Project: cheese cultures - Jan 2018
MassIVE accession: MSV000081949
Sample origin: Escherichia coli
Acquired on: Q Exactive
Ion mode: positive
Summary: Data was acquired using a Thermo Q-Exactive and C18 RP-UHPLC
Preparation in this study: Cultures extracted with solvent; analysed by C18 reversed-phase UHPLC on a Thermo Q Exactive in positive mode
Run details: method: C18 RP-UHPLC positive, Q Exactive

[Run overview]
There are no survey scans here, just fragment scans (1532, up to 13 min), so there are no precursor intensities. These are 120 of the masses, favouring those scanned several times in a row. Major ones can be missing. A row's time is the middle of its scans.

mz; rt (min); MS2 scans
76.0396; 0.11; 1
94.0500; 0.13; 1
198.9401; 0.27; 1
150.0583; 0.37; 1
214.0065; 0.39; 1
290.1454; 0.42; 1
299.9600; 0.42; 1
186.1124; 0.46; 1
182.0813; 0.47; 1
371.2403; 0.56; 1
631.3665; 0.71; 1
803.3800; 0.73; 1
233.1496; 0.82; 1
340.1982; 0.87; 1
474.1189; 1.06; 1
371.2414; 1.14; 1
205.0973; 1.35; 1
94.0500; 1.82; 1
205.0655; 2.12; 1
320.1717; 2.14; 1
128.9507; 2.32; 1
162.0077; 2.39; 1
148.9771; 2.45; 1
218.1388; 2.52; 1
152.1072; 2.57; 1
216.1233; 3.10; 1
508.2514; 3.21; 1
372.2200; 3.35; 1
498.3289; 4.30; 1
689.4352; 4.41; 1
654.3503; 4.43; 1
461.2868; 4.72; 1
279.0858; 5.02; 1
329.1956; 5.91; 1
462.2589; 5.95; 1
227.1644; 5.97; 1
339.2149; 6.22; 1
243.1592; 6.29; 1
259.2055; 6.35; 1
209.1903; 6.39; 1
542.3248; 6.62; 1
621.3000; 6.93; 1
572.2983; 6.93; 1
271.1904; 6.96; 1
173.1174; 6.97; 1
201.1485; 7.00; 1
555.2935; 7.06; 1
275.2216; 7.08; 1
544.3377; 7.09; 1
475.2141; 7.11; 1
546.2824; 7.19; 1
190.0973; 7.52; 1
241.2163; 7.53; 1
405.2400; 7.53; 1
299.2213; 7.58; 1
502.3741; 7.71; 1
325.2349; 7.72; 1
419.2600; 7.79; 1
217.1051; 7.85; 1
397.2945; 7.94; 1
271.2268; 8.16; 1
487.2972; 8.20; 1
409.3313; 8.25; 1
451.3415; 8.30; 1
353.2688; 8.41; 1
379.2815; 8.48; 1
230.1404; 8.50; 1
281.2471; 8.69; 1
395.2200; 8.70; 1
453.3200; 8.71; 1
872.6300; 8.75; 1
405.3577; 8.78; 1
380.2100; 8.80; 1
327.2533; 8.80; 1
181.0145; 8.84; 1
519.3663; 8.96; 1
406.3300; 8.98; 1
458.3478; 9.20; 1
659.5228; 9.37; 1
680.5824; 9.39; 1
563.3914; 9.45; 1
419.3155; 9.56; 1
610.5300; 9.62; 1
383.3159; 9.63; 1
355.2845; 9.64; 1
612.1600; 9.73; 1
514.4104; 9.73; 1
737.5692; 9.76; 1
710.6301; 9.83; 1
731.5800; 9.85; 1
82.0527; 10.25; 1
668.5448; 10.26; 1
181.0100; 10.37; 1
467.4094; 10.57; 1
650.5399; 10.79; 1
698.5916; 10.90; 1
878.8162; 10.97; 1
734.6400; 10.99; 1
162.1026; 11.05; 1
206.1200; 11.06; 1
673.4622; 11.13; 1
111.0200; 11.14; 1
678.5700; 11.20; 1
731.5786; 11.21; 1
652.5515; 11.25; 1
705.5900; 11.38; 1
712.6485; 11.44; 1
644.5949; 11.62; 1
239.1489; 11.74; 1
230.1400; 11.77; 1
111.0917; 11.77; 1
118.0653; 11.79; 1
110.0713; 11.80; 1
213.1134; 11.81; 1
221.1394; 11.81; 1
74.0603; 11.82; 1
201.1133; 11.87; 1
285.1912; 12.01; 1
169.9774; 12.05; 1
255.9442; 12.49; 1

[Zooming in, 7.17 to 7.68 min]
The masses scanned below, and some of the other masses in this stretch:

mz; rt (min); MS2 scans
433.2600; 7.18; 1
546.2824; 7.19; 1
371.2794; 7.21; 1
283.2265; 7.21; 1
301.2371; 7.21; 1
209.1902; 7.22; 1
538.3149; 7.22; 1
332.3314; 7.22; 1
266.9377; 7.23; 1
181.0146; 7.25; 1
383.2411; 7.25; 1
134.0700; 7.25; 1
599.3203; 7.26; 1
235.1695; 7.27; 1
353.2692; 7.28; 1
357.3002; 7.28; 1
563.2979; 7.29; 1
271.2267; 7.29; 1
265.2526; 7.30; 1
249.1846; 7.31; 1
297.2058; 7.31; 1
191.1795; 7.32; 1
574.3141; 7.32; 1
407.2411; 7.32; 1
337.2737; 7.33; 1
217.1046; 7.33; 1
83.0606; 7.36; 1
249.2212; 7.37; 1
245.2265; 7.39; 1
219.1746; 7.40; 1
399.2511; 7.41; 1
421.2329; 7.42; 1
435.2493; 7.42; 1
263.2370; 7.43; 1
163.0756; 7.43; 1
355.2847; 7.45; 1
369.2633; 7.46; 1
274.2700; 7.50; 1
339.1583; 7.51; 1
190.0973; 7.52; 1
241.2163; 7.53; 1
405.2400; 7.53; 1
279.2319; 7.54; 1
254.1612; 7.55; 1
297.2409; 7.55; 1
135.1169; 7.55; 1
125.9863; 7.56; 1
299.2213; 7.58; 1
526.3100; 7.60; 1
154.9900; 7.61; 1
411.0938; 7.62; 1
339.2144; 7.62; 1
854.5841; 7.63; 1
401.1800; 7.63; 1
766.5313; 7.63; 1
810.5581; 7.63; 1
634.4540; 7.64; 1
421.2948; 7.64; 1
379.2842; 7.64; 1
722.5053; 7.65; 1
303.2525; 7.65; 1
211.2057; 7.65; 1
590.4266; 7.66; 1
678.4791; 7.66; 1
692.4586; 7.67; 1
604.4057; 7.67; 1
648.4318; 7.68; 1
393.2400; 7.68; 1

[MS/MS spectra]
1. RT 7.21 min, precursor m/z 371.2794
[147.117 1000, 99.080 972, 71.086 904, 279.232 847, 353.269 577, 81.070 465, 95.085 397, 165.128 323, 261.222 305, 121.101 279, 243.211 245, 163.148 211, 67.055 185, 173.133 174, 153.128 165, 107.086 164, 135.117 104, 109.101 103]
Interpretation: Mass differences fit H2O to 353.269. A weak lead: MG 18:2;O, C21H38O5, [M+H]+. (p = 0.70)

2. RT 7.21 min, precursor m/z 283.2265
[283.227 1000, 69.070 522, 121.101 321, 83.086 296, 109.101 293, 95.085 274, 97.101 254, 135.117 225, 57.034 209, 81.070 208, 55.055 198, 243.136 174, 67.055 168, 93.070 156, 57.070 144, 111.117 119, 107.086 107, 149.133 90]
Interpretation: Ion formula C17H31O3+; adduct and structure open. (p = 1.00) Likely class: Glycerolipids.

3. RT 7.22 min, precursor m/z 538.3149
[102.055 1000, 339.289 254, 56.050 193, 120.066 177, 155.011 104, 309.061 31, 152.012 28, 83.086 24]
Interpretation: Ion C25H49NO9P+, likely [M+H]+ of C25H48NO9P; structure open. (p = 0.99). Likely class: Glycerophospholipids.
Candidates for C25H48NO9P [M+H]+, with the chance of each: CCCCCCCCC=CCCCCCCCC(=O)OCC(O)COP(=O)(O)OC(C)C(N)C(=O)O: 0.28; not listed: 0.72

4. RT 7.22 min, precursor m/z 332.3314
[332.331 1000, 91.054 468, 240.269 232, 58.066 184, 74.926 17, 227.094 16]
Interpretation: Benzyl-dimethyl-tetradecylammonium, CCCCCCCCCCCCCC[N+](C)(C)Cc1ccccc1 or a close isomer (C23H42N, [M]+). (p = 0.97) Likely class: Benzene and substituted derivatives.

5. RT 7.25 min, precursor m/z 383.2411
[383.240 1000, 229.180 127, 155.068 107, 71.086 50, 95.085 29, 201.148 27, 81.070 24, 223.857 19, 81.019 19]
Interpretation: Fragments with one fitting formula: 95.085 C7H11+, 81.070 C6H9+, 71.086 C5H11+. Ranked ion formulas (unconfirmed): C19H36NaO6+, score 0.08. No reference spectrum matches.

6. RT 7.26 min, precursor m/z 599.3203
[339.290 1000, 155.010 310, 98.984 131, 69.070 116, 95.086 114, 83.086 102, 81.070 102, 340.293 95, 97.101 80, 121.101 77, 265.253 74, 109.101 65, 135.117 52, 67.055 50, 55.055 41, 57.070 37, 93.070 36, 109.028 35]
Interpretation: [M+H]+ of LPI 18:1, C27H51O12P. (p = 0.96)

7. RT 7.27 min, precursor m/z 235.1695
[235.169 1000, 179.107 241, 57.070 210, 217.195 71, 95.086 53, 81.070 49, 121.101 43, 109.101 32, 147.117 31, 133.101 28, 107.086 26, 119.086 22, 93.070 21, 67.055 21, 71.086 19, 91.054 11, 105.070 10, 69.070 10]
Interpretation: Ion C15H23O2+, likely [M+H]+ of C15H22O2; structure open. (p = 0.99).
Candidates for C15H22O2 [M+H]+, with the chance of each: 3,5-Ditert-butyl-4-hydroxybenzaldehyde, CC(C)(C)c1cc(C=O)cc(C(C)(C)C)c1O: 0.22; 3,5-Di-tert-butylsalicylaldehyde, CC(C)(C)c1cc(C=O)c(O)c(C(C)(C)C)c1: 0.13; 3,5-Di-tert-butylbenzoic acid, CC(C)(C)c1cc(C(=O)O)cc(C(C)(C)C)c1: 0.04; not listed: 0.61

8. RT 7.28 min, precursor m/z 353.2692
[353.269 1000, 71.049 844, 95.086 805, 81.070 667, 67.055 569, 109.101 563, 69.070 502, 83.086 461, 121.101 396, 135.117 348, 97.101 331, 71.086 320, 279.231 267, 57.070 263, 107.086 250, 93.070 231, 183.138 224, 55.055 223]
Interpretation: Appears at about the same time as scan 1, and together they fit one molecule, C21H38O5, as [M+H]+ there and [M+H-H2O]+ here. So this ion is probably C21H37O4+.

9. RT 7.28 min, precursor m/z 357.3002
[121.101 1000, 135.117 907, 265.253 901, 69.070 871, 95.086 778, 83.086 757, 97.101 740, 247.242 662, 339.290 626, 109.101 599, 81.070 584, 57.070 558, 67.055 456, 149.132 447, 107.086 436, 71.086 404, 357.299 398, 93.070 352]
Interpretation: Mass differences fit H2O to 339.290. A weak lead: MG 18:1, C21H40O4, [M+H]+. (p = 0.63)

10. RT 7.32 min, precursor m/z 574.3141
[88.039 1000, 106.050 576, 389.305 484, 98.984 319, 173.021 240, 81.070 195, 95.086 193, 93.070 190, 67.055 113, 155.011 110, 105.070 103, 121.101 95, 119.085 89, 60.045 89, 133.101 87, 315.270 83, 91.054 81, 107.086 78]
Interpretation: A weak lead: LPS 22:4, C28H48NO9P, [M+H]+. (p = 0.67)

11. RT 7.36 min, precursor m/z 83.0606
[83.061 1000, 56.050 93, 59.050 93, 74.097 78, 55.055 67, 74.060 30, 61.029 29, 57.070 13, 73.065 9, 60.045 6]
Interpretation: Mass differences fit HCN to 56.050. Ion formula probably C4H7N2+.

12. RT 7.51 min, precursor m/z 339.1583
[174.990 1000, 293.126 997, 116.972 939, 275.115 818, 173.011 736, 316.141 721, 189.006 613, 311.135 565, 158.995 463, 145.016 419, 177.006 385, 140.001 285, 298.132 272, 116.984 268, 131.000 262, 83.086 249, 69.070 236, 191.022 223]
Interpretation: Fragments with one fitting formula: 83.086 C6H11+, 69.070 C5H9+. No confident formula. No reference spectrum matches.

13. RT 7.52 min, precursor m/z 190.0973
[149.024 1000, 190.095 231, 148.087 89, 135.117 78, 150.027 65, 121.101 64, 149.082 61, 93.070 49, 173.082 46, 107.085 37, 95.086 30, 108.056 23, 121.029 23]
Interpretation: Ion C10H12N3O+, likely [M+H]+ of C10H11N3O; structure open. Much of the strong signal is not assigned to this ion.

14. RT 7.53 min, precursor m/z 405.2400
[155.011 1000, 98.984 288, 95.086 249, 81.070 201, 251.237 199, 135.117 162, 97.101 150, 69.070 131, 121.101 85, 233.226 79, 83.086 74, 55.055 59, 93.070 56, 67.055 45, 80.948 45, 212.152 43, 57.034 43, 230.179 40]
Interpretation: Ion formula probably C20H38O6P+. (p = 0.59)

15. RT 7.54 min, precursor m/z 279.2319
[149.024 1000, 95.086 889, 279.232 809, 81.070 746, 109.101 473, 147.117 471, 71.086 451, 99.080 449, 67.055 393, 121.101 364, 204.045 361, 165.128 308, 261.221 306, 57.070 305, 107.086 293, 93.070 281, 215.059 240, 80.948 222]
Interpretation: Mass differences fit H2O to 261.221. Ion formula C18H31O2+; adduct and structure open. (p = 1.00)

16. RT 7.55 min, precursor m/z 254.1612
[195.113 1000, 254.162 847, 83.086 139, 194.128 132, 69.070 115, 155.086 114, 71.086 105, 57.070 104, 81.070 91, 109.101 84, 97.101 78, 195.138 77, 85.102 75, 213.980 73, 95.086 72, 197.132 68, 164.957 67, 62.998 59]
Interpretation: Tentatively Verpacamide A, NC(N)=NCCCC1NC(=O)C2CCCN2C1=O or a related isomer (C11H19N5O2, [M+H]+). (p = 0.54)

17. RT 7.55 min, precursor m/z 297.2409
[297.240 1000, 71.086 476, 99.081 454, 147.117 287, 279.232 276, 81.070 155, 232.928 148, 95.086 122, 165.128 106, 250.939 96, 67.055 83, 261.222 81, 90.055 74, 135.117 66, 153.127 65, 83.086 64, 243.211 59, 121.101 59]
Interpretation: Fragments with one fitting formula: 165.128 C11H17O+, 99.081 C6H11O+, 95.086 C7H11+, 81.070 C6H9+, 71.086 C5H11+. No confident formula. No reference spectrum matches.

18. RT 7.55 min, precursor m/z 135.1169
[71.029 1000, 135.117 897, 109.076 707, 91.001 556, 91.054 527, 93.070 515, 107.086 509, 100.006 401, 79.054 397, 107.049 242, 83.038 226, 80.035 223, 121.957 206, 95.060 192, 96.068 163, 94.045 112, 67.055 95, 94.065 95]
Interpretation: Mass differences fit C2H4 to 107.086, C3H6 to 93.070, C4H8 to 79.054. Ion formula C10H15+; adduct and structure open.

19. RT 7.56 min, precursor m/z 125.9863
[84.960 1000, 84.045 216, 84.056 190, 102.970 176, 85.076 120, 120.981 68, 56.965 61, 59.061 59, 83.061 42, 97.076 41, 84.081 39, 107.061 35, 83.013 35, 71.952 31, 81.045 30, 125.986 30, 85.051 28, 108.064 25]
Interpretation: No confident formula. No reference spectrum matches.

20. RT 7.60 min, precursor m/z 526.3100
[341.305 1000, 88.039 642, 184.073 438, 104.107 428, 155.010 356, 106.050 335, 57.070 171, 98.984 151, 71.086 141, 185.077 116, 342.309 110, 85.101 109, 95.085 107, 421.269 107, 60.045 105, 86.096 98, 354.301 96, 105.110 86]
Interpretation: Fragments with one fitting formula: 106.050 C3H8NO3+, 104.107 C5H14NO+, 88.039 C3H6NO2+, 71.086 C5H11+, 57.070 C4H9+. Commonly read as 104.107 (choline), though other structures fit. No confident formula. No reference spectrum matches.

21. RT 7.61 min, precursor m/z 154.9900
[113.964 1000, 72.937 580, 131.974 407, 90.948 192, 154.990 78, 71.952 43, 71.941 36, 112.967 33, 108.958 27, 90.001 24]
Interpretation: Reads as inorganic or metal-containing ion. (p = 0.80)

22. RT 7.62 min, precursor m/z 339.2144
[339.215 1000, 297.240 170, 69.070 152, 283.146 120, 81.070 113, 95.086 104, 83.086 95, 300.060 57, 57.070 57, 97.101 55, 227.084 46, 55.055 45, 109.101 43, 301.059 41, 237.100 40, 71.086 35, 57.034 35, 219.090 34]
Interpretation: Fragments with one fitting formula: 95.086 C7H11+, 83.086 C6H11+, 81.070 C6H9+, 69.070 C5H9+, 57.070 C4H9+. No confident formula. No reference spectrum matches.

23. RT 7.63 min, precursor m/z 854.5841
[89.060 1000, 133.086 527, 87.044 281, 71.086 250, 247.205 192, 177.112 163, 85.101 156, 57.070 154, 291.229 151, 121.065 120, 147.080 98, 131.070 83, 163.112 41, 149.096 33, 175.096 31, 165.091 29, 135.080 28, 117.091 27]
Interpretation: Tentatively CCCCCCCCCc1ccc(OCCOCCOCCOCCOCCOCCOCCOCCOCCOCCOCCOCCOCCOCCO)cc1 or a related isomer (C43H80O15, [M+NH4]+). (p = 0.52). Likely class: Phenol ethers.
Candidates for C43H80O15 [M+NH4]+, with the chance of each: CCCCCCCCCc1ccc(OCCOCCOCCOCCOCCOCCOCCOCCOCCOCCOCCOCCOCCOCCO)cc1: 0.33; CCC(C)CCC(CC)c1ccc(OCCOCCOCCOCCOCCOCCOCCOCCOCCOCCOCCOCCOCCOCCO)cc1: 0.06; CCCCCCC(C)(C)c1ccc(OCCOCCOCCOCCOCCOCCOCCOCCOCCOCCOCCOCCOCCOCCO)cc1: 0.04; not listed: 0.57

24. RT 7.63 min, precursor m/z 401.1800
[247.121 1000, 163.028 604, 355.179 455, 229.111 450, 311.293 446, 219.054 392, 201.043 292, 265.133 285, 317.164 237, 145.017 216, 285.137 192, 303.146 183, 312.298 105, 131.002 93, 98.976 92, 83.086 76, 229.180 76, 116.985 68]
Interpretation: Fragments with one fitting formula: 83.086 C6H11+. No confident formula. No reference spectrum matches.

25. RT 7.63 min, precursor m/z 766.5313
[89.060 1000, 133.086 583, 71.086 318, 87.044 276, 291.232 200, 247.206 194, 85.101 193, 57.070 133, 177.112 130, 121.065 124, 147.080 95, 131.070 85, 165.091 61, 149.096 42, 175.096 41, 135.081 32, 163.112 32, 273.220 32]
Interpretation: Tentatively CCCCCCCCCc1ccc(OCCOCCOCCOCCOCCOCCOCCOCCOCCOCCOCCOCCO)cc1 or a related isomer (C39H72O13, [M+NH4]+). (p = 0.52).
Candidates for C39H72O13 [M+NH4]+, with the chance of each: CCCCCCCCCc1ccc(OCCOCCOCCOCCOCCOCCOCCOCCOCCOCCOCCOCCO)cc1: 0.33; CCCCCCC(C)(C)c1ccc(OCCOCCOCCOCCOCCOCCOCCOCCOCCOCCOCCOCCO)cc1: 0.04; not listed: 0.63

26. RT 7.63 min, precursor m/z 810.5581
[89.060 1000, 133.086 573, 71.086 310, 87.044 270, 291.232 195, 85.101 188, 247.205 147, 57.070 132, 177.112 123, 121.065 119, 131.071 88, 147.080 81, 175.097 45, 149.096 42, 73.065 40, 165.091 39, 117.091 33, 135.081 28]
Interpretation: Tentatively CCCCCCCCCc1ccc(OCCOCCOCCOCCOCCOCCOCCOCCOCCOCCOCCOCCOCCO)cc1 or a related isomer (C41H76O14, [M+NH4]+). (p = 0.52).
Candidates for C41H76O14 [M+NH4]+, with the chance of each: CCCCCCCCCc1ccc(OCCOCCOCCOCCOCCOCCOCCOCCOCCOCCOCCOCCOCCO)cc1: 0.23; CCCCCCC(C)(C)c1ccc(OCCOCCOCCOCCOCCOCCOCCOCCOCCOCCOCCOCCOCCO)cc1: 0.05; CCC(C)CCC(CC)c1ccc(OCCOCCOCCOCCOCCOCCOCCOCCOCCOCCOCCOCCOCCO)cc1: 0.05; CCCCCC(C)(CC)c1ccc(OCCOCCOCCOCCOCCOCCOCCOCCOCCOCCOCCOCCOCCO)cc1: 0.03; not listed: 0.64

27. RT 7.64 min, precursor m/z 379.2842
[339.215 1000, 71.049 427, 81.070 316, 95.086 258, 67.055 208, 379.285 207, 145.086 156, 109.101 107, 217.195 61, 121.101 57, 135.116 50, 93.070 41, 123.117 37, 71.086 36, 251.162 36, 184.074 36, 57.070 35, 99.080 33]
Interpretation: Fragments with one fitting formula: 145.086 C7H13O3+, 95.086 C7H11+, 81.070 C6H9+, 71.049 C4H7O+, 67.055 C5H7+. No confident formula. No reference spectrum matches.

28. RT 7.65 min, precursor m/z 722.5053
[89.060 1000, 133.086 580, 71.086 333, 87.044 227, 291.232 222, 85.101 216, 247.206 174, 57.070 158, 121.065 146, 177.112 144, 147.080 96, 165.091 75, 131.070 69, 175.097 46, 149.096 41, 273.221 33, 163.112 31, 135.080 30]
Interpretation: Tentatively CCCCCCCCCc1ccc(OCCOCCOCCOCCOCCOCCOCCOCCOCCOCCOCCO)cc1 or a related isomer (C37H68O12, [M+NH4]+). (p = 0.53). Likely class: Phenol ethers.
Candidates for C37H68O12 [M+NH4]+, with the chance of each: CCCCCCCCCc1ccc(OCCOCCOCCOCCOCCOCCOCCOCCOCCOCCOCCO)cc1: 0.37; CCCCCCC(C)(C)c1ccc(OCCOCCOCCOCCOCCOCCOCCOCCOCCOCCOCCO)cc1: 0.11; CCC(C)CCC(CC)c1ccc(OCCOCCOCCOCCOCCOCCOCCOCCOCCOCCOCCO)cc1: 0.06; not listed: 0.46

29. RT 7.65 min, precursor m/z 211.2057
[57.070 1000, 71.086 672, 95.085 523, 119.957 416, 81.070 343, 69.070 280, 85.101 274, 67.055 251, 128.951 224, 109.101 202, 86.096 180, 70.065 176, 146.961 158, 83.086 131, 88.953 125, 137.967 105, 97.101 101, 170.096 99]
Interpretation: Fragments with one fitting formula: 95.085 C7H11+, 81.070 C6H9+, 71.086 C5H11+, 69.070 C5H9+, 57.070 C4H9+. No confident formula. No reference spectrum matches.

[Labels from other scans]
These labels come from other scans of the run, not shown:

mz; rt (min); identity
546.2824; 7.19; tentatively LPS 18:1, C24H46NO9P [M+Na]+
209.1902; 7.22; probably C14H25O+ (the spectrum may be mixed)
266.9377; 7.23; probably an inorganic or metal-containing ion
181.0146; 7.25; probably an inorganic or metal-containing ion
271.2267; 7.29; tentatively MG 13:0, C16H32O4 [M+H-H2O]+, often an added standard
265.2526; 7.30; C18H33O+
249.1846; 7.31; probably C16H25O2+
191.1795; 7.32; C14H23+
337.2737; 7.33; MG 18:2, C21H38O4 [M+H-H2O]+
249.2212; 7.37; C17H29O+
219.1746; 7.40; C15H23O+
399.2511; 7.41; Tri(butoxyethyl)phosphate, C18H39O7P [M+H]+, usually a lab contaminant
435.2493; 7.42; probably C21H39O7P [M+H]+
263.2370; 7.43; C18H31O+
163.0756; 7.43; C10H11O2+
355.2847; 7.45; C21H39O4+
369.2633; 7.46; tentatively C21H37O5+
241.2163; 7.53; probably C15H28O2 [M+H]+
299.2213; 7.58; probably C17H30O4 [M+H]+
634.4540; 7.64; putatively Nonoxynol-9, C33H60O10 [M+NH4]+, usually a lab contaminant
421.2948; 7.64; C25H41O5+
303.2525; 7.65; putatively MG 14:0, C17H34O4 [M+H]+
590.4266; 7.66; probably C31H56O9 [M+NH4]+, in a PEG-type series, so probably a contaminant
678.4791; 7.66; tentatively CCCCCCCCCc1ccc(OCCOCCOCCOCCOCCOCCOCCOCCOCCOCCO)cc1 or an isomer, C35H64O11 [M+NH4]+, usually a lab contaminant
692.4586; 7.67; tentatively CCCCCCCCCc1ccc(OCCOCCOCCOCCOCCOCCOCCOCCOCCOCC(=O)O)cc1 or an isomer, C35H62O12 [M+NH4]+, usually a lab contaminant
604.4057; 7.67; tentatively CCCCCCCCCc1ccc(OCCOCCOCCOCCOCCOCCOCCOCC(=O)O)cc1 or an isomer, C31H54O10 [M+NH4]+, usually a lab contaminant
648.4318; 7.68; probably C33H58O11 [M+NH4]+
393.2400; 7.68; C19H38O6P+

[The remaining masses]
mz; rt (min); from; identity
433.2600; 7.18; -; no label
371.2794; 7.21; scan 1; tentatively MG 18:2;O, C21H38O5 [M+H]+
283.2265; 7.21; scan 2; C17H31O3+
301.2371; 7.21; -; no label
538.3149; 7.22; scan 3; probably C25H48NO9P [M+H]+
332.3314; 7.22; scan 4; Benzyl-dimethyl-tetradecylammonium or an isomer, C23H42N [M]+, usually a lab contaminant
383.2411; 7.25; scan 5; no label
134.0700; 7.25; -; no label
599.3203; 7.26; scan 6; LPI 18:1, C27H51O12P [M+H]+
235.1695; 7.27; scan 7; probably C15H22O2 [M+H]+
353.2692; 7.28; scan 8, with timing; probably [M+H-H2O]+ of the molecule that gives 371.2794 (tentatively MG 18:2;O)
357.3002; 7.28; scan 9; tentatively MG 18:1, C21H40O4 [M+H]+
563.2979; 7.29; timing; probably [M+H-2H2O]+ of the molecule that gives 599.3203 (LPI 18:1)
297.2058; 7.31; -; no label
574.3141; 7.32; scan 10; tentatively LPS 22:4, C28H48NO9P [M+H]+
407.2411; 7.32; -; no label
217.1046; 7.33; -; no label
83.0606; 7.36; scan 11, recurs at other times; tentatively C4H7N2+ (perhaps background, or a peak's tail)
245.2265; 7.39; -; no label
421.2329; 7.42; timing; probably [M+Na]+ of the molecule that gives 399.2511 (Tri(butoxyethyl)phosphate), usually a lab contaminant
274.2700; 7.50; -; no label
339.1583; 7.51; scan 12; no label
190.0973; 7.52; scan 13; probably C10H11N3O [M+H]+ (the spectrum may be mixed)
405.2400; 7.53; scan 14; tentatively C20H38O6P+
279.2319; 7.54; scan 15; C18H31O2+
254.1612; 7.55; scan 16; tentatively Verpacamide A or an isomer, C11H19N5O2 [M+H]+
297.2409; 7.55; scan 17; no label
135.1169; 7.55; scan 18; probably C10H15+
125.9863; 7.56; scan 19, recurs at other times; no label (perhaps background, or a peak's tail)
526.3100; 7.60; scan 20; no label
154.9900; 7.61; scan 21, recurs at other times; probably an inorganic or metal-containing ion (perhaps background, or a peak's tail)
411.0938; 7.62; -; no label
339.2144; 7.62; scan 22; no label
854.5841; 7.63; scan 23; tentatively CCCCCCCCCc1ccc(OCCOCCOCCOCCOCCOCCOCCOCCOCCOCCOCCOCCOCCOCCO)cc1 or an isomer, C43H80O15 [M+NH4]+, usually a lab contaminant
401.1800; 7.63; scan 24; no label
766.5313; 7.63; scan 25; tentatively CCCCCCCCCc1ccc(OCCOCCOCCOCCOCCOCCOCCOCCOCCOCCOCCOCCO)cc1 or an isomer, C39H72O13 [M+NH4]+, usually a lab contaminant
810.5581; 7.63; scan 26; tentatively CCCCCCCCCc1ccc(OCCOCCOCCOCCOCCOCCOCCOCCOCCOCCOCCOCCOCCO)cc1 or an isomer, C41H76O14 [M+NH4]+, usually a lab contaminant
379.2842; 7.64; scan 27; no label
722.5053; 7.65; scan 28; tentatively CCCCCCCCCc1ccc(OCCOCCOCCOCCOCCOCCOCCOCCOCCOCCOCCO)cc1 or an isomer, C37H68O12 [M+NH4]+, usually a lab contaminant
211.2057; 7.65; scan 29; no label

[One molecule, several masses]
- At 7.21 min, 2 masses probably come from one molecule, tentatively MG 18:2;O (C21H38O5): 371.2794 [M+H]+ and 353.2692 [M+H-H2O]+.
- At 7.26 min, 2 masses probably come from one molecule, LPI 18:1 (C27H51O12P): 599.3203 [M+H]+ and 563.2979 [M+H-2H2O]+.
- At 7.41 min, 2 masses probably come from one molecule, Tri(butoxyethyl)phosphate (C18H39O7P), usually a lab contaminant: 399.2511 [M+H]+ and 421.2329 [M+Na]+.